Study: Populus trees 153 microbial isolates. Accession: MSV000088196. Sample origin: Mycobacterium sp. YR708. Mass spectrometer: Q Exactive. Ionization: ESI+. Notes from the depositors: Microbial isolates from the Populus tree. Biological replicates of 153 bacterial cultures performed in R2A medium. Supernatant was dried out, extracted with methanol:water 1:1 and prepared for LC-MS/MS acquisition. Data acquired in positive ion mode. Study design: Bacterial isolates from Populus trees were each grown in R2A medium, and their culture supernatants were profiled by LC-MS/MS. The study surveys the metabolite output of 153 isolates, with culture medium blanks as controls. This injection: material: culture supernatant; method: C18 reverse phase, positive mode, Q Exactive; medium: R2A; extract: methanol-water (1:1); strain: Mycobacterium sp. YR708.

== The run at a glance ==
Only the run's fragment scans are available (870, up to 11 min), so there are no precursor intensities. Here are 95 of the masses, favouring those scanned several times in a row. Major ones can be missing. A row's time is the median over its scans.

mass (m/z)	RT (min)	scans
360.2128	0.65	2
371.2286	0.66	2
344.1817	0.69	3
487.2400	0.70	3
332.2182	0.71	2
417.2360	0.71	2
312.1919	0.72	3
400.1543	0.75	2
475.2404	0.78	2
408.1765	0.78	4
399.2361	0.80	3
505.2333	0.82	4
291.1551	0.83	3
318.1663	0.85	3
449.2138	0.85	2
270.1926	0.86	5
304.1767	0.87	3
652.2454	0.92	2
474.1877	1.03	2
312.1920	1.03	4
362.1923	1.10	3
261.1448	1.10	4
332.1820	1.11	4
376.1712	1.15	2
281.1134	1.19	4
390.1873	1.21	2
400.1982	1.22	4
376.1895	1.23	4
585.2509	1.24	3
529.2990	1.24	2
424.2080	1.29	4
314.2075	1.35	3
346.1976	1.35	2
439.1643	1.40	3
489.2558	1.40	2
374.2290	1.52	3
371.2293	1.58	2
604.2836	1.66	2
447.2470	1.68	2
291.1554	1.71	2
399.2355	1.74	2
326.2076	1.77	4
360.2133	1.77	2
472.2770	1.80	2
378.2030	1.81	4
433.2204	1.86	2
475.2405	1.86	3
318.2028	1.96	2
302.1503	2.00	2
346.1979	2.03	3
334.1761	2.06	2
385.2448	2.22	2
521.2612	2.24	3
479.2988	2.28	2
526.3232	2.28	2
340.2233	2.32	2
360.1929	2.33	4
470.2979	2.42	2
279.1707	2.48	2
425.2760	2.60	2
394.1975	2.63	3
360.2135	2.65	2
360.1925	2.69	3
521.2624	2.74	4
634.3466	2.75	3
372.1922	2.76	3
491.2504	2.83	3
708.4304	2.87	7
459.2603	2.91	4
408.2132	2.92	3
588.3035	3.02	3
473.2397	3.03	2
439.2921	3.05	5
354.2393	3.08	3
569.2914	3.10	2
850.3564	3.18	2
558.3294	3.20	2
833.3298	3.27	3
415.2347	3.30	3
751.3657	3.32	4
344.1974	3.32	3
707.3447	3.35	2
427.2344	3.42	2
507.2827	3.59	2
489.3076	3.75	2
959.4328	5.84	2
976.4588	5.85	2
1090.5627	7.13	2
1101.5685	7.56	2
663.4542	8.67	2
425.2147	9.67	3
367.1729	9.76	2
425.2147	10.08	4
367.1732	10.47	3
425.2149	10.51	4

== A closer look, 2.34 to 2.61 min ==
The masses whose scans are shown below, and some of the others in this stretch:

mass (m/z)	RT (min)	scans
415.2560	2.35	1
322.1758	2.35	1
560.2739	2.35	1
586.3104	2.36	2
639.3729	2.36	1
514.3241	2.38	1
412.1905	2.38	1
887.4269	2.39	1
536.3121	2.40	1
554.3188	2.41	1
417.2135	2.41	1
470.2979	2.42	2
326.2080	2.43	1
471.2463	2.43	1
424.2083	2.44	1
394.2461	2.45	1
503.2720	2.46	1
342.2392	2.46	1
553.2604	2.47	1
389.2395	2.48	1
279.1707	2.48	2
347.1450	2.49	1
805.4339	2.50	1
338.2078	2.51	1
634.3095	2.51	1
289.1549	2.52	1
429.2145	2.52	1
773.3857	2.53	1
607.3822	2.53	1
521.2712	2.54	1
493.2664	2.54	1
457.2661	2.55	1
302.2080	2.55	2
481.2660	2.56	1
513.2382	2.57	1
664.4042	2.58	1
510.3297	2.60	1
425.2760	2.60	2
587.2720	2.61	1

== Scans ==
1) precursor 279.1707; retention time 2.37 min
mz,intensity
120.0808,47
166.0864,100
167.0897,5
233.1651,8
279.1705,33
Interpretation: [M+H]+ of C15H22N2O3; a weak lead is H-Leu-Phe-OH, CC(C)CC(N)C(=O)NC(Cc1ccccc1)C(=O)O or something close to it. Estimated probability 0.58. Likely class: Carboxylic acids and derivatives.
Peak assignments: m/z 279.1705 C15H23N2O3+ precursor; m/z 233.1651 C14H21N2O+; m/z 166.0864 C9H12NO2+

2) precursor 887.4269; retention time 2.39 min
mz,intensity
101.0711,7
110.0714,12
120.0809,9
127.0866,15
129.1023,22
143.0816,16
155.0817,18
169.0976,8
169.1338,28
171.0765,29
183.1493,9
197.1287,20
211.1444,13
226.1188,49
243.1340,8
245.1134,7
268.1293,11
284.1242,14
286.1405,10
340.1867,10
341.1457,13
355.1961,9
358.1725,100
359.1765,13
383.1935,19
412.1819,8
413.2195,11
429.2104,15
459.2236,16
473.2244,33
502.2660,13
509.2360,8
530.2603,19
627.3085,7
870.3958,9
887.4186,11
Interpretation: Best ion formula, uncertain: C40H59N10O13+. Estimated probability 0.75.
Peak assignments: m/z 887.4186 C40H59N10O13+ precursor; m/z 340.1867 C16H26N3O5+; m/z 284.1242 C12H18N3O5+; m/z 268.1293 C12H18N3O4+; m/z 245.1134 C10H17N2O5+; m/z 243.1340 C11H19N2O4+; m/z 226.1188 C10H16N3O3+; m/z 211.1444 C11H19N2O2+; m/z 197.1287 C10H17N2O2+; m/z 183.1493 C10H19N2O+; m/z 171.0765 C7H11N2O3+; m/z 169.1338 C9H17N2O+; m/z 169.0976 C8H13N2O2+; m/z 155.0817 C7H11N2O2+; m/z 143.0816 C6H11N2O2+; m/z 127.0866 C6H11N2O+; m/z 110.0714 C5H8N3+; m/z 101.0711 C4H9N2O+

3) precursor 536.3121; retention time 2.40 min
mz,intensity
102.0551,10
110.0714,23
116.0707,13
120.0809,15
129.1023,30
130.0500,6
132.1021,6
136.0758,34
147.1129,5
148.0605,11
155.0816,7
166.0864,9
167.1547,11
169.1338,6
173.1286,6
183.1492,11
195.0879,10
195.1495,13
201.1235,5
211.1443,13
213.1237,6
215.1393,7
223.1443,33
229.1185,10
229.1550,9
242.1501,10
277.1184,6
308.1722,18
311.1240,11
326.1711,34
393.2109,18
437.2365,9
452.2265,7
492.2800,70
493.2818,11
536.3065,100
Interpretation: By mass alone: 173.1286 C8H17N2O2+, 169.1338 C9H17N2O+, 167.1547 C10H19N2+, 155.0816 C7H11N2O2+, 148.0605 C5H10NO4+, 147.1129 C6H15N2O2+, 136.0758 C8H10NO+, 132.1021 C6H14NO2+, 130.0500 C5H8NO3+, 116.0707 C5H10NO2+, 110.0714 C5H8N3+, 102.0551 C4H8NO2+. Possible markers: 136.0758 (tyrosine immonium), 110.0714 (histidine immonium).

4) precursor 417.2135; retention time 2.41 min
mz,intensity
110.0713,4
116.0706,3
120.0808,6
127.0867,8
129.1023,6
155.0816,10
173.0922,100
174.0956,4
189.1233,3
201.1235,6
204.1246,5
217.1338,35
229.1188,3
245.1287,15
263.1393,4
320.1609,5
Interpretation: [M+H]+ of C21H28N4O5; a weak lead is O=C(O)CNC(=O)C1CCCN1C(=O)C(Cc1ccccc1)NC(=O)C1CCCN1 or something close to it. Estimated probability 0.51.
Peak assignments: m/z 320.1609 C16H22N3O4+; m/z 263.1393 C14H19N2O3+; m/z 245.1287 C14H17N2O2+; m/z 217.1338 C13H17N2O+; m/z 201.1235 C9H17N2O3+; m/z 173.0922 C7H13N2O3+; m/z 155.0816 C7H11N2O2+; m/z 127.0867 C6H11N2O+

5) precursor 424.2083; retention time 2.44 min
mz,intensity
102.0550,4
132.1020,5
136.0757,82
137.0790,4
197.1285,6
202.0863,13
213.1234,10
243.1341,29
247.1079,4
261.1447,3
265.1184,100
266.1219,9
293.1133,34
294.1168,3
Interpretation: [M+H]+ of C20H29N3O7; a weak lead is Tyr-Leu-Glu, CC(C)CC(NC(=O)C(N)Cc1ccc(O)cc1)C(=O)NC(CCC(=O)O)C(=O)O or something close to it. Estimated probability 0.51.
Peak assignments: m/z 293.1133 C14H17N2O5+; m/z 265.1184 C13H17N2O4+; m/z 243.1341 C11H19N2O4+; m/z 213.1234 C10H17N2O3+; m/z 202.0863 C12H12NO2+; m/z 197.1285 C10H17N2O2+; m/z 136.0757 C8H10NO+; m/z 132.1020 C6H14NO2+; m/z 102.0550 C4H8NO2+

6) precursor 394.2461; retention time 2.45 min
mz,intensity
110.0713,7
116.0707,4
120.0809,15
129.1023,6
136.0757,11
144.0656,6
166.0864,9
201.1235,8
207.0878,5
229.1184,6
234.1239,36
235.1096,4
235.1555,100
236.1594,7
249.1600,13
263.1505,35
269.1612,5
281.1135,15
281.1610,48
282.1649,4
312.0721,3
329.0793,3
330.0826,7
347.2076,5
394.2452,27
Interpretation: Tentative formulas, best first: C19H32N5O4+ 0.53. Top candidate: [M+H]+ of C19H31N5O4. If C19H32N5O4+: fragments: 347.2076 C18H27N4O3+, 281.1610 C13H21N4O3+, 269.1612 C12H21N4O3+, 263.1505 C13H19N4O2+, 249.1600 C14H21N2O2+, 235.1555 C12H19N4O+, 234.1239 C12H16N3O2+, 229.1184 C10H17N2O4+, 207.0878 C9H11N4O2+, 201.1235 C9H17N2O3+, 166.0864 C9H12NO2+, 144.0656 C6H10NO3+, 136.0757 C8H10NO+, 110.0713 C5H8N3+.

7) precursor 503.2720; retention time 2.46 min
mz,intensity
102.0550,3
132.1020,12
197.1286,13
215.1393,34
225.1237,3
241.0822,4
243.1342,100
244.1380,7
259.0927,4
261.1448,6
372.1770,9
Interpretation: [M+H]+ of C22H38N4O9; a weak lead is CC(C)CC(N)C(=O)NC(CCC(=O)O)C(=O)NC(CCC(=O)O)C(=O)NC(CC(C)C)C(=O)O or something close to it. Estimated probability 0.51. Likely class: Polypeptides.
Peak assignments: m/z 372.1770 C16H26N3O7+; m/z 261.1448 C11H21N2O5+; m/z 259.0927 C10H15N2O6+; m/z 243.1342 C11H19N2O4+; m/z 215.1393 C10H19N2O3+; m/z 197.1286 C10H17N2O2+; m/z 132.1020 C6H14NO2+
Ranked candidates for C22H38N4O9 [M+H]+: CC(C)CC(N)C(=O)NC(CCC(=O)O)C(=O)NC(CCC(=O)O)C(=O)NC(CC(C)C)C(=O)O, p=0.16; something else, p=0.84

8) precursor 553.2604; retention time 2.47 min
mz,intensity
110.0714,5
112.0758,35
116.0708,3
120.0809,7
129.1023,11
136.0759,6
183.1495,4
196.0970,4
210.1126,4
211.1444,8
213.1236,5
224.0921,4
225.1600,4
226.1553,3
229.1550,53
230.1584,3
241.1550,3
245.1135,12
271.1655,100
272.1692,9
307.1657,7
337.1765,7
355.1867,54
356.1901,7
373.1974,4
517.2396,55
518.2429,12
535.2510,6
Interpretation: Losses from the precursor: 2 H2O to 517.2396, C12H20O10 to 229.1550. By mass alone: 136.0759 C8H10NO+, 112.0758 C6H10NO+, 110.0714 C5H8N3+.

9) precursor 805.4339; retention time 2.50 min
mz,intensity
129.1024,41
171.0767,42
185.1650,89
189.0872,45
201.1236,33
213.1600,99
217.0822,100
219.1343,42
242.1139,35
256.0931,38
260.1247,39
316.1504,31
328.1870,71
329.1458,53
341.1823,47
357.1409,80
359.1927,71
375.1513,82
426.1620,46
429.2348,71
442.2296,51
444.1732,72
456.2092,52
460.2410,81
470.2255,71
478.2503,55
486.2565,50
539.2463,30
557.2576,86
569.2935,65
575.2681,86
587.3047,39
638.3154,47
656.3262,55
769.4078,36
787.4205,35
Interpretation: By mass alone: 171.0767 C7H11N2O3+.

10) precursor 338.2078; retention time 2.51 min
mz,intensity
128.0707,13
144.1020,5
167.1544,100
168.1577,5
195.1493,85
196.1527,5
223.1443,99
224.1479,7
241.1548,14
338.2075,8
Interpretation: C17H28N3O4+; most likely C17H27N3O4 as [M+H]+. No structure assigned. Estimated probability 0.89. Likely class: Carboxylic acids and derivatives.
Peak assignments: m/z 338.2075 C17H28N3O4+ precursor; m/z 241.1548 C12H21N2O3+; m/z 223.1443 C12H19N2O2+; m/z 195.1493 C11H19N2O+; m/z 167.1544 C10H19N2+; m/z 144.1020 C7H14NO2+; m/z 128.0707 C6H10NO2+

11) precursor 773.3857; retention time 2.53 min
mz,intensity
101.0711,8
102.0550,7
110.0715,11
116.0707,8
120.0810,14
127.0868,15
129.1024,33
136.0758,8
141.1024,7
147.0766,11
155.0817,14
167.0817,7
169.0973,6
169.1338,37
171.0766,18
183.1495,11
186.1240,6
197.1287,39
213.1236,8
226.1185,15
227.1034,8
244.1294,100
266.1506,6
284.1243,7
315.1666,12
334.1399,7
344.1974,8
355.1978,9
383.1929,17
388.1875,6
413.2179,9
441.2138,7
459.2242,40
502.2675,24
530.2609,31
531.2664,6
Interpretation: By mass alone: 171.0766 C7H11N2O3+, 169.1338 C9H17N2O+, 169.0973 C8H13N2O2+, 167.0817 C8H11N2O2+, 155.0817 C7H11N2O2+, 147.0766 C5H11N2O3+, 141.1024 C7H13N2O+, 136.0758 C8H10NO+, 127.0868 C6H11N2O+, 116.0707 C5H10NO2+, 110.0715 C5H8N3+, 102.0550 C4H8NO2+, 101.0711 C4H9N2O+.

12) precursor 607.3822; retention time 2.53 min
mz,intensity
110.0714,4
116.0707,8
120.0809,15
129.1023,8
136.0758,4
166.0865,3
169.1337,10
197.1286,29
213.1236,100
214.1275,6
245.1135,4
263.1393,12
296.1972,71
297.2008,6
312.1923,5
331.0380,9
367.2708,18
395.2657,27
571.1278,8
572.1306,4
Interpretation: [M+H]+ of C30H50N6O7; a weak lead is CC(C)C(NC(=O)C1CCCN1)C(=O)NC(C(=O)NC(C(=O)N1CCCC1C(=O)N1CCCC1C(=O)O)C(C)C)C(C)C or something close to it. Estimated probability 0.63. Likely class: Polypeptides.
Peak assignments: m/z 395.2657 C20H35N4O4+; m/z 312.1923 C15H26N3O4+; m/z 296.1972 C15H26N3O3+; m/z 263.1393 C14H19N2O3+; m/z 245.1135 C10H17N2O5+; m/z 213.1236 C10H17N2O3+; m/z 197.1286 C10H17N2O2+; m/z 169.1337 C9H17N2O+; m/z 136.0758 C8H10NO+; m/z 116.0707 C5H10NO2+

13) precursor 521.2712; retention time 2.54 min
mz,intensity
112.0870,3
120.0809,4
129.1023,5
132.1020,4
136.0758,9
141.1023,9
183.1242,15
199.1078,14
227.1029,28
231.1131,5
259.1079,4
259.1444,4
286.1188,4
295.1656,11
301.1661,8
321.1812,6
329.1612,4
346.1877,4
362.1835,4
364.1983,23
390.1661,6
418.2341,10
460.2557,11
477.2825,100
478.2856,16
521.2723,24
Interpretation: Best ion formula, uncertain: C24H37N6O7+. Estimated probability 0.60.
Peak assignments: m/z 521.2723 C24H37N6O7+ precursor; m/z 477.2825 C23H37N6O5+; m/z 460.2557 C23H34N5O5+; m/z 418.2341 C22H32N3O5+; m/z 390.1661 C19H24N3O6+; m/z 364.1983 C17H26N5O4+; m/z 321.1812 C17H25N2O4+; m/z 301.1661 C16H21N4O2+; m/z 295.1656 C15H23N2O4+; m/z 286.1188 C15H16N3O3+; m/z 259.1079 C14H15N2O3+; m/z 231.1131 C13H15N2O2+; m/z 227.1029 C10H15N2O4+; m/z 199.1078 C9H15N2O3+; m/z 183.1242 C8H15N4O+; m/z 141.1023 C7H13N2O+; m/z 136.0758 C8H10NO+

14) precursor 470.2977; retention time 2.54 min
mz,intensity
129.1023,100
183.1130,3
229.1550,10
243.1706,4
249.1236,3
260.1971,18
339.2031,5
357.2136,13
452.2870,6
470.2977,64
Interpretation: Composition C22H40N5O6+; not identified further. Estimated probability 0.91.
Peak assignments: m/z 470.2977 C22H40N5O6+ precursor; m/z 452.2870 C22H38N5O5+; m/z 357.2136 C16H29N4O5+; m/z 339.2031 C16H27N4O4+; m/z 260.1971 C12H26N3O3+; m/z 229.1550 C11H21N2O3+

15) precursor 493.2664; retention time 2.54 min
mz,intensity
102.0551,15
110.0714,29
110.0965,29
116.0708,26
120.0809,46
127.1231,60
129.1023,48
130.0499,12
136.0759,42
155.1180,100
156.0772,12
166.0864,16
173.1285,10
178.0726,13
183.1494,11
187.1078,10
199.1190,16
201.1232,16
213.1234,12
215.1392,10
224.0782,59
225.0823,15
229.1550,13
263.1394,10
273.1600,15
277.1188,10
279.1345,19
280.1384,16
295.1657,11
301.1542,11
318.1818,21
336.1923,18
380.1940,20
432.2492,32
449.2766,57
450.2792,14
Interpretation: Losses from the precursor: CO2 to 449.2766. By mass alone: 173.1285 C8H17N2O2+, 156.0772 C6H10N3O2+, 155.1180 C8H15N2O+, 136.0759 C8H10NO+, 130.0499 C5H8NO3+, 127.1231 C7H15N2+, 116.0708 C5H10NO2+, 110.0965 C7H12N+, 110.0714 C5H8N3+, 102.0551 C4H8NO2+. Possible markers: 136.0759 (tyrosine immonium), 110.0714 (histidine immonium).

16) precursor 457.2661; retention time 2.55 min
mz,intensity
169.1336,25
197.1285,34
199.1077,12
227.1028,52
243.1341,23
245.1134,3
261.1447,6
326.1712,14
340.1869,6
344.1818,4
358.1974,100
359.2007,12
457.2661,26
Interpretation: C21H37N4O7+; most likely C21H36N4O7 as [M+H]+. No structure assigned. Estimated probability 0.99.
Peak assignments: m/z 457.2661 C21H37N4O7+ precursor; m/z 358.1974 C16H28N3O6+; m/z 344.1818 C15H26N3O6+; m/z 340.1869 C16H26N3O5+; m/z 326.1712 C15H24N3O5+; m/z 261.1447 C11H21N2O5+; m/z 243.1341 C11H19N2O4+; m/z 227.1028 C10H15N2O4+; m/z 199.1077 C9H15N2O3+; m/z 197.1285 C10H17N2O2+; m/z 169.1336 C9H17N2O+

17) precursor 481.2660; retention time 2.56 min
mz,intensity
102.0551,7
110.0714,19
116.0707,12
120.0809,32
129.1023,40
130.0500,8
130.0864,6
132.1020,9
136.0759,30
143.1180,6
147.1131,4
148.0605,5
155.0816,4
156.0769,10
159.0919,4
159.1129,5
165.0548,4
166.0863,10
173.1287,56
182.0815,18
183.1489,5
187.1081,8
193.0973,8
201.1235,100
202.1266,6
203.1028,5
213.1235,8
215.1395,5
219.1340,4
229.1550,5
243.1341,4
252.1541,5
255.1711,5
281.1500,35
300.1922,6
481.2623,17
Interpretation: C23H37N4O7+; most likely C23H36N4O7 as [M+H]+. No structure assigned. This scan alone may not settle the call. Estimated probability 0.92.
Peak assignments: m/z 481.2623 C23H37N4O7+ precursor; m/z 300.1922 C14H26N3O4+; m/z 281.1500 C14H21N2O4+; m/z 255.1711 C13H23N2O3+; m/z 243.1341 C11H19N2O4+; m/z 229.1550 C11H21N2O3+; m/z 219.1340 C9H19N2O4+; m/z 215.1395 C10H19N2O3+; m/z 213.1235 C10H17N2O3+; m/z 203.1028 C8H15N2O4+; m/z 201.1235 C9H17N2O3+; m/z 193.0973 C10H13N2O2+; m/z 187.1081 C8H15N2O3+; m/z 183.1489 C10H19N2O+; m/z 182.0815 C9H12NO3+; m/z 173.1287 C8H17N2O2+; m/z 166.0863 C9H12NO2+; m/z 165.0548 C9H9O3+; m/z 159.1129 C7H15N2O2+; m/z 159.0919 C10H11N2+; m/z 156.0769 C6H10N3O2+; m/z 155.0816 C7H11N2O2+; m/z 148.0605 C5H10NO4+; m/z 147.1131 C6H15N2O2+; m/z 143.1180 C7H15N2O+; m/z 136.0759 C8H10NO+; m/z 132.1020 C6H14NO2+; m/z 130.0864 C6H12NO2+; m/z 130.0500 C5H8NO3+; m/z 116.0707 C5H10NO2+; m/z 110.0714 C5H8N3+; m/z 102.0551 C4H8NO2+

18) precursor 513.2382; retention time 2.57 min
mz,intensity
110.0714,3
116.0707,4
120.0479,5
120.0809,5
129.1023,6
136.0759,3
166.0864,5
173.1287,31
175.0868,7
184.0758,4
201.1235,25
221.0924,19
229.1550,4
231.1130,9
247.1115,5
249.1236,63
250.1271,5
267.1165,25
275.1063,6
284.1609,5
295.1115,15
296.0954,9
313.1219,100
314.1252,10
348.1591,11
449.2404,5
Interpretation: C23H37N4O7S+; most likely C23H36N4O7S as [M+H]+. No structure assigned. Estimated probability 1.00. Likely class: Carboxylic acids and derivatives.
Peak assignments: m/z 449.2404 C22H33N4O6+; m/z 313.1219 C14H21N2O4S+; m/z 296.0954 C14H18NO4S+; m/z 295.1115 C14H19N2O3S+; m/z 284.1609 C13H22N3O4+; m/z 249.1236 C13H17N2O3+; m/z 231.1130 C13H15N2O2+; m/z 229.1550 C11H21N2O3+; m/z 221.0924 C11H13N2O3+; m/z 201.1235 C9H17N2O3+; m/z 175.0868 C10H11N2O+; m/z 173.1287 C8H17N2O2+; m/z 166.0864 C9H12NO2+; m/z 120.0479 C4H10NOS+; m/z 116.0707 C5H10NO2+

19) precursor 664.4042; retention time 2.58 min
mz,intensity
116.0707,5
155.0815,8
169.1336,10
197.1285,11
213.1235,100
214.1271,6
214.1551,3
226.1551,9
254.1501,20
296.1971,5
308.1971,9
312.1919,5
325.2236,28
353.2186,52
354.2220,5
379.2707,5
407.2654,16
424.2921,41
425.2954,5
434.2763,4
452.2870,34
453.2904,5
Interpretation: C32H54N7O8+; most likely C32H53N7O8 as [M+H]+. No structure assigned. Estimated probability 0.97. Likely class: Polypeptides.
Peak assignments: m/z 452.2870 C22H38N5O5+; m/z 312.1919 C15H26N3O4+; m/z 308.1971 C16H26N3O3+; m/z 296.1971 C15H26N3O3+; m/z 254.1501 C12H20N3O3+; m/z 226.1551 C11H20N3O2+; m/z 213.1235 C10H17N2O3+; m/z 197.1285 C10H17N2O2+; m/z 169.1336 C9H17N2O+; m/z 155.0815 C7H11N2O2+; m/z 116.0707 C5H10NO2+

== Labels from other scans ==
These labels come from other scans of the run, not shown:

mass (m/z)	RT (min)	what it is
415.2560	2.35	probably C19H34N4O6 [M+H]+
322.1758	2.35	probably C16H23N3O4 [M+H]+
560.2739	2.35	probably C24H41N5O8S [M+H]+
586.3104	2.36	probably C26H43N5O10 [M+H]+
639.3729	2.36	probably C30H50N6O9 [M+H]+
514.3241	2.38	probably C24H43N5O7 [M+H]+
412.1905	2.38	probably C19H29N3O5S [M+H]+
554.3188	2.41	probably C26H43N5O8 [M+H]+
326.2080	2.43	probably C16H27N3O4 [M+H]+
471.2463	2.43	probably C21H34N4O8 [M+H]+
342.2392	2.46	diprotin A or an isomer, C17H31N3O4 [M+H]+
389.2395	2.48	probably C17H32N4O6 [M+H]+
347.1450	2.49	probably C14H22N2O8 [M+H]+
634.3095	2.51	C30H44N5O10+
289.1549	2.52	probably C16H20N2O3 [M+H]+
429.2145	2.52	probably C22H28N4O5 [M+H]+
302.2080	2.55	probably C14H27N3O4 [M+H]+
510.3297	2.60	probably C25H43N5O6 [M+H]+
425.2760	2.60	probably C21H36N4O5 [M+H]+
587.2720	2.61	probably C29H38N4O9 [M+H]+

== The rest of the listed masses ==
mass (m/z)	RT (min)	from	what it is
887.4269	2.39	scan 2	tentatively C40H59N10O13+
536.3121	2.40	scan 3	not assigned
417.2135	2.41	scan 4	tentatively O=C(O)CNC(=O)C1CCCN1C(=O)C(Cc1ccccc1)NC(=O)C1CCCN1 or an isomer, C21H28N4O5 [M+H]+
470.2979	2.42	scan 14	C22H40N5O6+
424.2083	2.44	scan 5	tentatively Tyr-Leu-Glu or an isomer, C20H29N3O7 [M+H]+
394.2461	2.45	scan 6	not assigned
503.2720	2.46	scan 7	tentatively CC(C)CC(N)C(=O)NC(CCC(=O)O)C(=O)NC(CCC(=O)O)C(=O)NC(CC(C)C)C(=O)O or an isomer, C22H38N4O9 [M+H]+
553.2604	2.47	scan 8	not assigned
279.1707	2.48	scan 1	tentatively H-Leu-Phe-OH or an isomer, C15H22N2O3 [M+H]+
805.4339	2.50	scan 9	not assigned
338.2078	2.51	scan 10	probably C17H27N3O4 [M+H]+
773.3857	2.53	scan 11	not assigned
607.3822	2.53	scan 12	tentatively CC(C)C(NC(=O)C1CCCN1)C(=O)NC(C(=O)NC(C(=O)N1CCCC1C(=O)N1CCCC1C(=O)O)C(C)C)C(C)C or an isomer, C30H50N6O7 [M+H]+
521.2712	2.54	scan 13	tentatively C24H37N6O7+
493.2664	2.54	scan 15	not assigned
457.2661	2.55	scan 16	probably C21H36N4O7 [M+H]+
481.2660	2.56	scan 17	probably C23H36N4O7 [M+H]+
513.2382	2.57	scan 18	probably C23H36N4O7S [M+H]+
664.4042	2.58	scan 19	probably C32H53N7O8 [M+H]+